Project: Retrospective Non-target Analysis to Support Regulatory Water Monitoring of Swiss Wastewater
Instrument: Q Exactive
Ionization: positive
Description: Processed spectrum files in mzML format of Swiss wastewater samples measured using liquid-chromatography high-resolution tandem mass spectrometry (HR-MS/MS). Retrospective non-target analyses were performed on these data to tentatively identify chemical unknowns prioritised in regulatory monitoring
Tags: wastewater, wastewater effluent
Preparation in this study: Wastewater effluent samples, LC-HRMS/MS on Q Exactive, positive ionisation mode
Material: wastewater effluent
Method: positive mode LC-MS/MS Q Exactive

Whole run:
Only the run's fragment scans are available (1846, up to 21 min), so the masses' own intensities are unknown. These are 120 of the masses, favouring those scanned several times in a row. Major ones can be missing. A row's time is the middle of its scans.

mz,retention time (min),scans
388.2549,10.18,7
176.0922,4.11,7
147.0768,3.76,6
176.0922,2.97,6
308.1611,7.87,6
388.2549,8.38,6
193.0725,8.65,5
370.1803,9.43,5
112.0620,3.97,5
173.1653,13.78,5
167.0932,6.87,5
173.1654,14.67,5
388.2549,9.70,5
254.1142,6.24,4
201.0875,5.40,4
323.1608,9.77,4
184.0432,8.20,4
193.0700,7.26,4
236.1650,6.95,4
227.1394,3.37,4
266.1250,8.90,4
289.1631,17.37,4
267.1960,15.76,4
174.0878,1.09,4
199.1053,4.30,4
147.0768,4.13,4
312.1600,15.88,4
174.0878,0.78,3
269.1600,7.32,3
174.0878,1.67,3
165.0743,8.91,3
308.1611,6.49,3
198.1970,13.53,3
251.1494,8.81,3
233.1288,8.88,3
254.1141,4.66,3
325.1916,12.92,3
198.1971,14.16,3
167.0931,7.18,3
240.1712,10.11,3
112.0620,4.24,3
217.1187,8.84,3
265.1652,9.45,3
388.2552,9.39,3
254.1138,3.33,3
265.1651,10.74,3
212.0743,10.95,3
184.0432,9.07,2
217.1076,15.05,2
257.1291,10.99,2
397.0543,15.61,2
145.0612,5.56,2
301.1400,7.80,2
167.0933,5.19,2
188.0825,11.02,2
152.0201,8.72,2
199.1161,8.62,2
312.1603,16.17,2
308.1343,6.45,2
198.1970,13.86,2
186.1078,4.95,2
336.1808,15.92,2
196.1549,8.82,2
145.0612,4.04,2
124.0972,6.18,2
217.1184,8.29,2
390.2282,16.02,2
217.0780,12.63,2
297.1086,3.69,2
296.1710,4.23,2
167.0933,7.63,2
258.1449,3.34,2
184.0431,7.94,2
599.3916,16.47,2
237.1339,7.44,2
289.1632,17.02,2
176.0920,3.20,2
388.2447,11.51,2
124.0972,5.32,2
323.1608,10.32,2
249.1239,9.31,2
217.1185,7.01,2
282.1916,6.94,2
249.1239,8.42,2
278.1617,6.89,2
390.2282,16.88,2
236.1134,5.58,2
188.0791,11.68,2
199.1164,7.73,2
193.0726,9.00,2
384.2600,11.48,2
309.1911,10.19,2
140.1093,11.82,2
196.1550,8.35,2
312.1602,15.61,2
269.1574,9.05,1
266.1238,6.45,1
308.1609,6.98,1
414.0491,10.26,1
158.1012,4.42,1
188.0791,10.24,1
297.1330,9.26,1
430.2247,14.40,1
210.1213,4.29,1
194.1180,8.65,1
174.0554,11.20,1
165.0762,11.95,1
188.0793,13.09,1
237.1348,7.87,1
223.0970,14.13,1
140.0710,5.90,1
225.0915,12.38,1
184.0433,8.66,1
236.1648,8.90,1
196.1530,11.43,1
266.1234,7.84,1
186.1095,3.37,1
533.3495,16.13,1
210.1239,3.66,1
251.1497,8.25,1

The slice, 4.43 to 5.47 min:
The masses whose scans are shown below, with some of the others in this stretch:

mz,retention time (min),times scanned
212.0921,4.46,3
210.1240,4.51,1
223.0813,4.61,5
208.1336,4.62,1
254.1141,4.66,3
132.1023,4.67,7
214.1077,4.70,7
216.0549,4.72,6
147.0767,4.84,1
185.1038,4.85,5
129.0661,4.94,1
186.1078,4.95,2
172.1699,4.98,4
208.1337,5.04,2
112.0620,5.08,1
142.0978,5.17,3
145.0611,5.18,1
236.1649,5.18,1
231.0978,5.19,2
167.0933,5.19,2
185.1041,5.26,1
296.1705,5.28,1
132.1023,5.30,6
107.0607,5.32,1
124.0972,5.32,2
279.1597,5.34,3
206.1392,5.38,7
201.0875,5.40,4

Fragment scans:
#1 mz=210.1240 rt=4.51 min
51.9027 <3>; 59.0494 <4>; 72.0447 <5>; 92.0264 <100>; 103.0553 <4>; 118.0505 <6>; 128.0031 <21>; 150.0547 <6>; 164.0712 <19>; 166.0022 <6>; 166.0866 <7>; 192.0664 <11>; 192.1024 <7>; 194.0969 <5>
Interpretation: Ranked ion formulas (unconfirmed): C10H16N3O2+ 0.18. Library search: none.

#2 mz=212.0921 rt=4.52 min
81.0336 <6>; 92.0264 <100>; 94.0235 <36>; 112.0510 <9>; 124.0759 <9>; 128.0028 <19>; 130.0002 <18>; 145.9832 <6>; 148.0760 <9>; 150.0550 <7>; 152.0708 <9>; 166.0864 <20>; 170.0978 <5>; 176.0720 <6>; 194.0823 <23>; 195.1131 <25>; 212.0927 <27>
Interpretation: Best ion formula, uncertain: C10H14NO4+. This spectrum alone may not be enough to confirm it. Estimated probability 0.83.
Assigned peaks: 212.0927 C10H14NO4+ (precursor) | 194.0823 C10H12NO3+ loss of H2O | 176.0720 C10H10NO2+ loss of 2 H2O | 166.0864 C9H12NO2+ loss of CH2O2 | 152.0708 C8H10NO2+ loss of C2H4O2 | 150.0550 C8H8NO2+ loss of C2H6O2 | 148.0760 C9H10NO+ loss of CH2O2 + H2O | 124.0759 C7H10NO+ loss of C3H4O3 | 92.0264 C6H4O+• | 81.0336 C5H5O+ loss of C5H9NO3

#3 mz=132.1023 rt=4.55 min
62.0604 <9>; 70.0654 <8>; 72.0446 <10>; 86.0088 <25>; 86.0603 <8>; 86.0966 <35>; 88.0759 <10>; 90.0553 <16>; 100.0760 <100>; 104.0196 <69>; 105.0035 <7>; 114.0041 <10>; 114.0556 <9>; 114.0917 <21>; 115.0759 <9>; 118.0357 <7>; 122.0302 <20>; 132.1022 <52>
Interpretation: Ion C6H14NO2+, likely [M+H]+ of C6H13NO2; structure open. Estimated probability 0.95.
Assigned peaks: 132.1022 C6H14NO2+ (precursor) | 115.0759 C6H11O2+ loss of NH3 | 114.0917 C6H12NO+ loss of H2O | 100.0760 C5H10NO+ loss of CH4O | 90.0553 C3H8NO2+ loss of C3H6 | 88.0759 C4H10NO+ loss of C2H4O | 86.0966 C5H12N+ loss of CH2O2 | 86.0603 C4H8NO+ loss of C2H6O | 72.0446 C3H6NO+ loss of C3H8O | 70.0654 C4H8N+ loss of C2H6O2 | 62.0604 C2H8NO+ loss of C4H6O

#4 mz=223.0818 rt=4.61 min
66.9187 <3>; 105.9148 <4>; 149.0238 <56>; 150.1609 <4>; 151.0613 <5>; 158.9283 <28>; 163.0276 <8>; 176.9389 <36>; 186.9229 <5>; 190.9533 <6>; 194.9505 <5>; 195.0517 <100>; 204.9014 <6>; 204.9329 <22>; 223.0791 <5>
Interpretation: Reads as inorganic or metal-containing ion. A better scan would help confirm this. Estimated probability 0.78.

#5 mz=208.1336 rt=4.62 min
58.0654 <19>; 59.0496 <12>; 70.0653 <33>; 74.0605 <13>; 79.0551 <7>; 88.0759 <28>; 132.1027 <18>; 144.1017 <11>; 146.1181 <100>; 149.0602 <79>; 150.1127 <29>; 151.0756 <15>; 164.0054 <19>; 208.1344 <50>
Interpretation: The ion is C12H18NO2+. Estimated probability 0.97.
Assigned peaks: 208.1344 C12H18NO2+ (precursor) | 151.0756 C9H11O2+ loss of C3H7N | 149.0602 C9H9O2+ loss of C3H9N | 144.1017 C7H14NO2+ loss of C5H4 | 132.1027 C6H14NO2+ loss of C6H4 | 88.0759 C4H10NO+ loss of C8H8O | 79.0551 C6H7+ loss of C6H11NO2 | 74.0605 C3H8NO+ loss of C9H10O | 70.0653 C4H8N+ loss of C8H10O2 | 59.0496 C3H7O+ loss of C9H11NO | 58.0654 C3H8N+ loss of C9H10O2

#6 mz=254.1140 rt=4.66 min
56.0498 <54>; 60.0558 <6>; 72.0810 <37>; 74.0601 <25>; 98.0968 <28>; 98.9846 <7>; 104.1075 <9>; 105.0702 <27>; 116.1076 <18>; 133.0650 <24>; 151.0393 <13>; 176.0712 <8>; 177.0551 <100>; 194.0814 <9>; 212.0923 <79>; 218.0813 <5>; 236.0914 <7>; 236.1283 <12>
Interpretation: Ranked ion formulas (unconfirmed): C11H16N3O4+ 0.55. Under C11H16N3O4+: peaks explained: 212.0923 C10H14NO4+, 194.0814 C10H12NO3+, 177.0551 C10H9O3+, 176.0712 C10H10NO2+, 151.0393 C8H7O3+, 133.0650 C9H9O+, 105.0702 C8H9+, 98.0968 C6H12N+, 74.0601 C3H8NO+, 72.0810 C4H10N+, 56.0498 C3H6N+. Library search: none.

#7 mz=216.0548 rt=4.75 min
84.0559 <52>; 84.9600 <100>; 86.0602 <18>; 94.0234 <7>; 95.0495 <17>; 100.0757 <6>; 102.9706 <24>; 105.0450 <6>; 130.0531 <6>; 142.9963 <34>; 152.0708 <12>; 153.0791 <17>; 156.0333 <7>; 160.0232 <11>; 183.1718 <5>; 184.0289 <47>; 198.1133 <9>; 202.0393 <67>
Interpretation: Losses from the precursor: CH4O to 184.0289. Low-mass fragments fit 152.0708 C8H10NO2+, 105.0450 C6H5N2+, 100.0757 C5H10NO+, 95.0495 C6H7O+, 86.0602 C4H8NO+, 84.0559 C3H6N3+. No formula scored well. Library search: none.

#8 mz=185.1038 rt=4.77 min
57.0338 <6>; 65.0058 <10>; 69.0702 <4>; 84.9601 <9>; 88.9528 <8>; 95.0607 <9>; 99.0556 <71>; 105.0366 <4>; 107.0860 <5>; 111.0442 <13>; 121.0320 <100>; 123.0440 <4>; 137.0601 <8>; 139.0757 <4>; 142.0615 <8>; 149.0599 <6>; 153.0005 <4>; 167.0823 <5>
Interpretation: Best ion formula, uncertain: C7H13N4O2+.

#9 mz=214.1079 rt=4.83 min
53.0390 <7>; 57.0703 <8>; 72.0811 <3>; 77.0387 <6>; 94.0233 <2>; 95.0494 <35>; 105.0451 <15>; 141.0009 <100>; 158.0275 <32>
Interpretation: Best ion formula, uncertain: C10H16NO4+. This spectrum alone may not be enough to confirm it. Some main peaks are unassigned, so the spectrum may be mixed.

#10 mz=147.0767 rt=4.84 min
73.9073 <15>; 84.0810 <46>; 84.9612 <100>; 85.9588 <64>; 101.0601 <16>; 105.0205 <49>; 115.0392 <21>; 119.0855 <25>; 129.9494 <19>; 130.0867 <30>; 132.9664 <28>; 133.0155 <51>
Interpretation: Best ion formula, uncertain: C5H11N2O3+.

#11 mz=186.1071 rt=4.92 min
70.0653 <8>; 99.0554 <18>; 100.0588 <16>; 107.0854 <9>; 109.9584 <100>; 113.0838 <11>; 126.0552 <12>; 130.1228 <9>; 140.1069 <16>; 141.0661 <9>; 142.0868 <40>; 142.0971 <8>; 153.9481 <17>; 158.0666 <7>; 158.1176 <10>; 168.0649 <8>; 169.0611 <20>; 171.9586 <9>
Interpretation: Best ion formula, uncertain: C7H13N4O2+. The selected precursor is its M+1 isotope peak.

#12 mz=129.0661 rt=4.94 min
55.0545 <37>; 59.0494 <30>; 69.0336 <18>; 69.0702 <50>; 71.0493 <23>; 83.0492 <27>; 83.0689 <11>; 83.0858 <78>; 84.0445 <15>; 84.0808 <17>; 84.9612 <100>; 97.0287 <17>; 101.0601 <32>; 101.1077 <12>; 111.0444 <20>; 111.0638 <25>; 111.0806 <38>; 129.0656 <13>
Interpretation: The ion is C5H9N2O2+.

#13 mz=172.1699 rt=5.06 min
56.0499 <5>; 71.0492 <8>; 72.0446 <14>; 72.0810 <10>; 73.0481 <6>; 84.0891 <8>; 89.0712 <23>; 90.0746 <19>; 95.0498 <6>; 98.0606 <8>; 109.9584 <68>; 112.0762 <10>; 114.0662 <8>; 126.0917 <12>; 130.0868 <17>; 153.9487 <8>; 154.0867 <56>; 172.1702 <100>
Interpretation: Best ion formula, uncertain: C10H22NO+.

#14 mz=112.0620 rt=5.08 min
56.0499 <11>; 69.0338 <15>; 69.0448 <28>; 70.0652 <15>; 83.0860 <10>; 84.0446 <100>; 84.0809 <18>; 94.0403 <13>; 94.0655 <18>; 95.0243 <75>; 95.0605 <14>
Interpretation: The ion is C3H6N5+.

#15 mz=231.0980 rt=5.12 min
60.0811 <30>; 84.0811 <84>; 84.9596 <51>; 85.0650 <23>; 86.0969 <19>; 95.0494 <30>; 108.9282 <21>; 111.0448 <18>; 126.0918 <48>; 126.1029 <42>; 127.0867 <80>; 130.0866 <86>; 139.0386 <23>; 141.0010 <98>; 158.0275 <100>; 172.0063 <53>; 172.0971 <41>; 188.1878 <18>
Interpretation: The ion is C9H15N2O5+. A better scan would help confirm this. Estimated probability 0.95.
Assigned peaks: 172.0971 C8H14NO3+ loss of CHNO2 | 139.0386 C7H7O3+ loss of C2H8N2O2 | 130.0866 C6H12NO2+ loss of C3H3NO3 | 127.0867 C6H11N2O+ loss of C3H4O4 | 126.0918 C7H12NO+ loss of C2H3NO4 | 111.0448 C6H7O2+ loss of C3H8N2O3 | 95.0494 C6H7O+ loss of C3H8N2O4 | 86.0969 C5H12N+ loss of C4H3NO5 | 85.0650 C5H9O+ loss of C4H6N2O4 | 84.0811 C5H10N+ loss of C4H5NO5 | 60.0811 C3H10N+ loss of C6H5NO5

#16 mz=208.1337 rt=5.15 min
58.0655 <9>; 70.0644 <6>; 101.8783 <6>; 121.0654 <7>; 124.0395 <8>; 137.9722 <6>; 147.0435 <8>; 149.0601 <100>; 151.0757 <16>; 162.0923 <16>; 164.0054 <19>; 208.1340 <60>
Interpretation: The ion is C12H18NO2+. Estimated probability 1.00.
Assigned peaks: 208.1340 C12H18NO2+ (precursor) | 162.0923 C10H12NO+ loss of C2H6O | 151.0757 C9H11O2+ loss of C3H7N | 149.0601 C9H9O2+ loss of C3H9N | 124.0395 C6H6NO2+ loss of C6H12 | 121.0654 C8H9O+ loss of C4H9NO | 70.0644 C4H8N+ loss of C8H10O2 | 58.0655 C3H8N+ loss of C9H10O2

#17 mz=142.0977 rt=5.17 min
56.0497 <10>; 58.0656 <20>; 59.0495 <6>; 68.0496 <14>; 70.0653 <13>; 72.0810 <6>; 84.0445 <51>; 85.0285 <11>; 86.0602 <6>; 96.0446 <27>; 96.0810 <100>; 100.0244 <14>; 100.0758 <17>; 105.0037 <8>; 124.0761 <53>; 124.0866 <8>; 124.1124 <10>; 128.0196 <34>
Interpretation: Ion C6H12N3O+, likely [M+H]+ of C6H11N3O; structure open.

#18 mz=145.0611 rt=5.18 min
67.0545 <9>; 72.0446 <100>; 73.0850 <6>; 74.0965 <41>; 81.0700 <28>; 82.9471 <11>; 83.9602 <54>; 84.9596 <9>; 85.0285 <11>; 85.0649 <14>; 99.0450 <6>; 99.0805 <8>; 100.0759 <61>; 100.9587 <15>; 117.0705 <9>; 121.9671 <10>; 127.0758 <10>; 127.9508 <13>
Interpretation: The ion is C5H9N2O3+. A better scan would help confirm this. Some main peaks are unassigned, so the spectrum may be mixed.

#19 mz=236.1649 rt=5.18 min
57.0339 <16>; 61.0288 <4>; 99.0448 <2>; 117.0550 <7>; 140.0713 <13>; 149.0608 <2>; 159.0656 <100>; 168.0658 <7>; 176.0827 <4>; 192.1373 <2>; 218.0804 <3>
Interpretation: Low-mass fragments fit 140.0713 C7H10NO2+, 57.0339 C3H5O+. No formula scored well. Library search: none.

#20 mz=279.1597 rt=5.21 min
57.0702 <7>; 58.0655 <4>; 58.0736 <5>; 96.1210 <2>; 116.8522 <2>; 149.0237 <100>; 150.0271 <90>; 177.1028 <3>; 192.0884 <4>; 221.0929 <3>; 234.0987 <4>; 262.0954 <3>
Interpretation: [M+H]+ of C16H22O4; a weak lead is Dibutyl phthalate, CCCCOC(=O)c1ccccc1C(=O)OCCCC or something close to it. Estimated probability 0.61. Likely class: Benzene and substituted derivatives.
Ranked candidates for C16H22O4 [M+H]+: 0.11 Dibutyl phthalate, CCCCOC(=O)c1ccccc1C(=O)OCCCC | 0.05 Diisobutyl phthalate, CC(C)COC(=O)c1ccccc1C(=O)OCC(C)C | 0.04 Octyl hydrogen phthalate, CCCCCCCCOC(=O)c1ccccc1C(=O)O | 0.80 other
Assigned peaks: 149.0237 C8H5O3+ loss of C8H18O | 57.0702 C4H9+

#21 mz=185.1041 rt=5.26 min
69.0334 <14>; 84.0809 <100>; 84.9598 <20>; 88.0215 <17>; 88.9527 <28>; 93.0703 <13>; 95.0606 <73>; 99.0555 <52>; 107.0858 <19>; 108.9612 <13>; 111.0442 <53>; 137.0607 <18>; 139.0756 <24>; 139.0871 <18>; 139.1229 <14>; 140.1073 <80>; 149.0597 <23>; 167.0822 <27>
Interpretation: Best ion formula, uncertain: C7H13N4O2+.

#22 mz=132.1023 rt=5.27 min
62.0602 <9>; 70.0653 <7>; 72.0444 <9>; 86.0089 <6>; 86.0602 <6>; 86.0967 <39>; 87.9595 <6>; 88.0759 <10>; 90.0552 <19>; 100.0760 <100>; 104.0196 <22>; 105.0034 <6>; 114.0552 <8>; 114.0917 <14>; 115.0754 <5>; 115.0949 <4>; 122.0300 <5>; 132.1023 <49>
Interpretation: Ion C6H14NO2+, likely [M+H]+ of C6H13NO2; structure open. Estimated probability 0.99.
Ranked candidates for C6H13NO2 [M+H]+: 0.13 Leucine, CC(C)CC(N)C(=O)O | 0.05 NAE 4:0, CCCC(=O)NCCO | 0.03 N-(2-hydroxyethyl)-2-methylpropanamide, CC(C)C(=O)NCCO | 0.79 other
Assigned peaks: 132.1023 C6H14NO2+ (precursor) | 115.0754 C6H11O2+ loss of NH3 | 114.0917 C6H12NO+ loss of H2O | 100.0760 C5H10NO+ loss of CH4O | 90.0552 C3H8NO2+ loss of C3H6 | 88.0759 C4H10NO+ loss of C2H4O | 86.0967 C5H12N+ loss of CH2O2 | 86.0602 C4H8NO+ loss of C2H6O | 72.0444 C3H6NO+ loss of C3H8O | 70.0653 C4H8N+ loss of C2H6O2 | 62.0602 C2H8NO+ loss of C4H6O

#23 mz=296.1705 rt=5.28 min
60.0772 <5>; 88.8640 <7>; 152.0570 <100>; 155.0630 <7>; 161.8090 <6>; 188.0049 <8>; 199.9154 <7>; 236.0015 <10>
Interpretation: Best ion formula, uncertain: C12H26NO7+. A better scan would help confirm this. Some main peaks are unassigned, so the spectrum may be mixed.

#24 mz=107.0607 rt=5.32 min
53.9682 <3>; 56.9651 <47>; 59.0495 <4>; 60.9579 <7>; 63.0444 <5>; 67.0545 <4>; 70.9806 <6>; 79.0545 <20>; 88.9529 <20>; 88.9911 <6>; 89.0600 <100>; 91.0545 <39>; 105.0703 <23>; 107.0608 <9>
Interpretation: Low-mass fragments fit 79.0545 C6H7+. No formula scored well. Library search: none.

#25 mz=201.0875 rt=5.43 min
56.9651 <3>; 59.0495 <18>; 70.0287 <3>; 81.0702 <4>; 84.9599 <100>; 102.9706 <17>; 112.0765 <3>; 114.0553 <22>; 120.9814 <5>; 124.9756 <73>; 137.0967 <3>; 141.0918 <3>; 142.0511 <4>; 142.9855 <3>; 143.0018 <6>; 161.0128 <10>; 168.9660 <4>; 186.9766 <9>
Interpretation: The ion is C8H13N2O4+. A better scan would help confirm this. Some main peaks are unassigned, so the spectrum may be mixed.

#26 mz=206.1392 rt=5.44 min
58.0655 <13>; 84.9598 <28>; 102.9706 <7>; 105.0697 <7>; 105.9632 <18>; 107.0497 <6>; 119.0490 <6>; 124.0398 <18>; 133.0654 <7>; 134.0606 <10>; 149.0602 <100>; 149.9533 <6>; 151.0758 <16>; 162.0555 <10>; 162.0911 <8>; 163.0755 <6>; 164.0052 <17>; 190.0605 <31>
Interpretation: Best ion formula, uncertain: C9H20NO4+. A better scan would help confirm this. Some main peaks are unassigned, so the spectrum may be mixed.

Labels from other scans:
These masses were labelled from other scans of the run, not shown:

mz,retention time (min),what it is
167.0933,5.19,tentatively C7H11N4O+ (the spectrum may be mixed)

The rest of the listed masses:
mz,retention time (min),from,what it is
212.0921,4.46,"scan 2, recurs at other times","tentatively C10H14NO4+ (perhaps background, or a peak's tail)"
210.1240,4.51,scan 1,unknown
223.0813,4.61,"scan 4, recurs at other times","probably an inorganic or metal-containing ion (perhaps background, or a peak's tail)"
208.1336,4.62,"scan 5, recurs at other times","C12H18NO2+ (perhaps background, or a peak's tail)"
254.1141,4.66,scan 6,unknown
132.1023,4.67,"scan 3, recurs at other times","probably C6H13NO2 [M+H]+ (perhaps background, or a peak's tail)"
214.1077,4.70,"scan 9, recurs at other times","tentatively C10H16NO4+ (the spectrum may be mixed) (perhaps background, or a peak's tail)"
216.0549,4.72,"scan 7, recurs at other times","unknown (perhaps background, or a peak's tail)"
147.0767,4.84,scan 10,tentatively C5H11N2O3+
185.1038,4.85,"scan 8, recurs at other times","tentatively C7H13N4O2+ (perhaps background, or a peak's tail)"
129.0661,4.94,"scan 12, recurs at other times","probably C5H9N2O2+ (perhaps background, or a peak's tail)"
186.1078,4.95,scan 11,perhaps an isotope peak of C7H13N4O2+
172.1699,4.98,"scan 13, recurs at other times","tentatively C10H22NO+ (perhaps background, or a peak's tail)"
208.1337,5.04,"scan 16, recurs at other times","C12H18NO2+ (perhaps background, or a peak's tail)"
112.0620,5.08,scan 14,probably C3H6N5+
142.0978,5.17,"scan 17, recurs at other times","probably C6H11N3O [M+H]+ (perhaps background, or a peak's tail)"
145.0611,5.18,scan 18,probably C5H9N2O3+ (the spectrum may be mixed)
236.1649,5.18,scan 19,unknown
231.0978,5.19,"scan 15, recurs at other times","probably C9H15N2O5+ (perhaps background, or a peak's tail)"
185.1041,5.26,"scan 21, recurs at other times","tentatively C7H13N4O2+ (perhaps background, or a peak's tail)"
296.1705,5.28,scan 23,tentatively C12H26NO7+ (the spectrum may be mixed)
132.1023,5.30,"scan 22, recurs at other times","probably C6H13NO2 [M+H]+ (perhaps background, or a peak's tail)"
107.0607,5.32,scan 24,unknown
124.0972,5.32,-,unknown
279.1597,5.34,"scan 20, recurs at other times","tentatively Dibutyl phthalate or an isomer, C16H22O4 [M+H]+, usually a lab contaminant (perhaps background, or a peak's tail)"
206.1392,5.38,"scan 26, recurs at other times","tentatively C9H20NO4+ (the spectrum may be mixed) (perhaps background, or a peak's tail)"
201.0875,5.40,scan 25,probably C8H13N2O4+ (the spectrum may be mixed)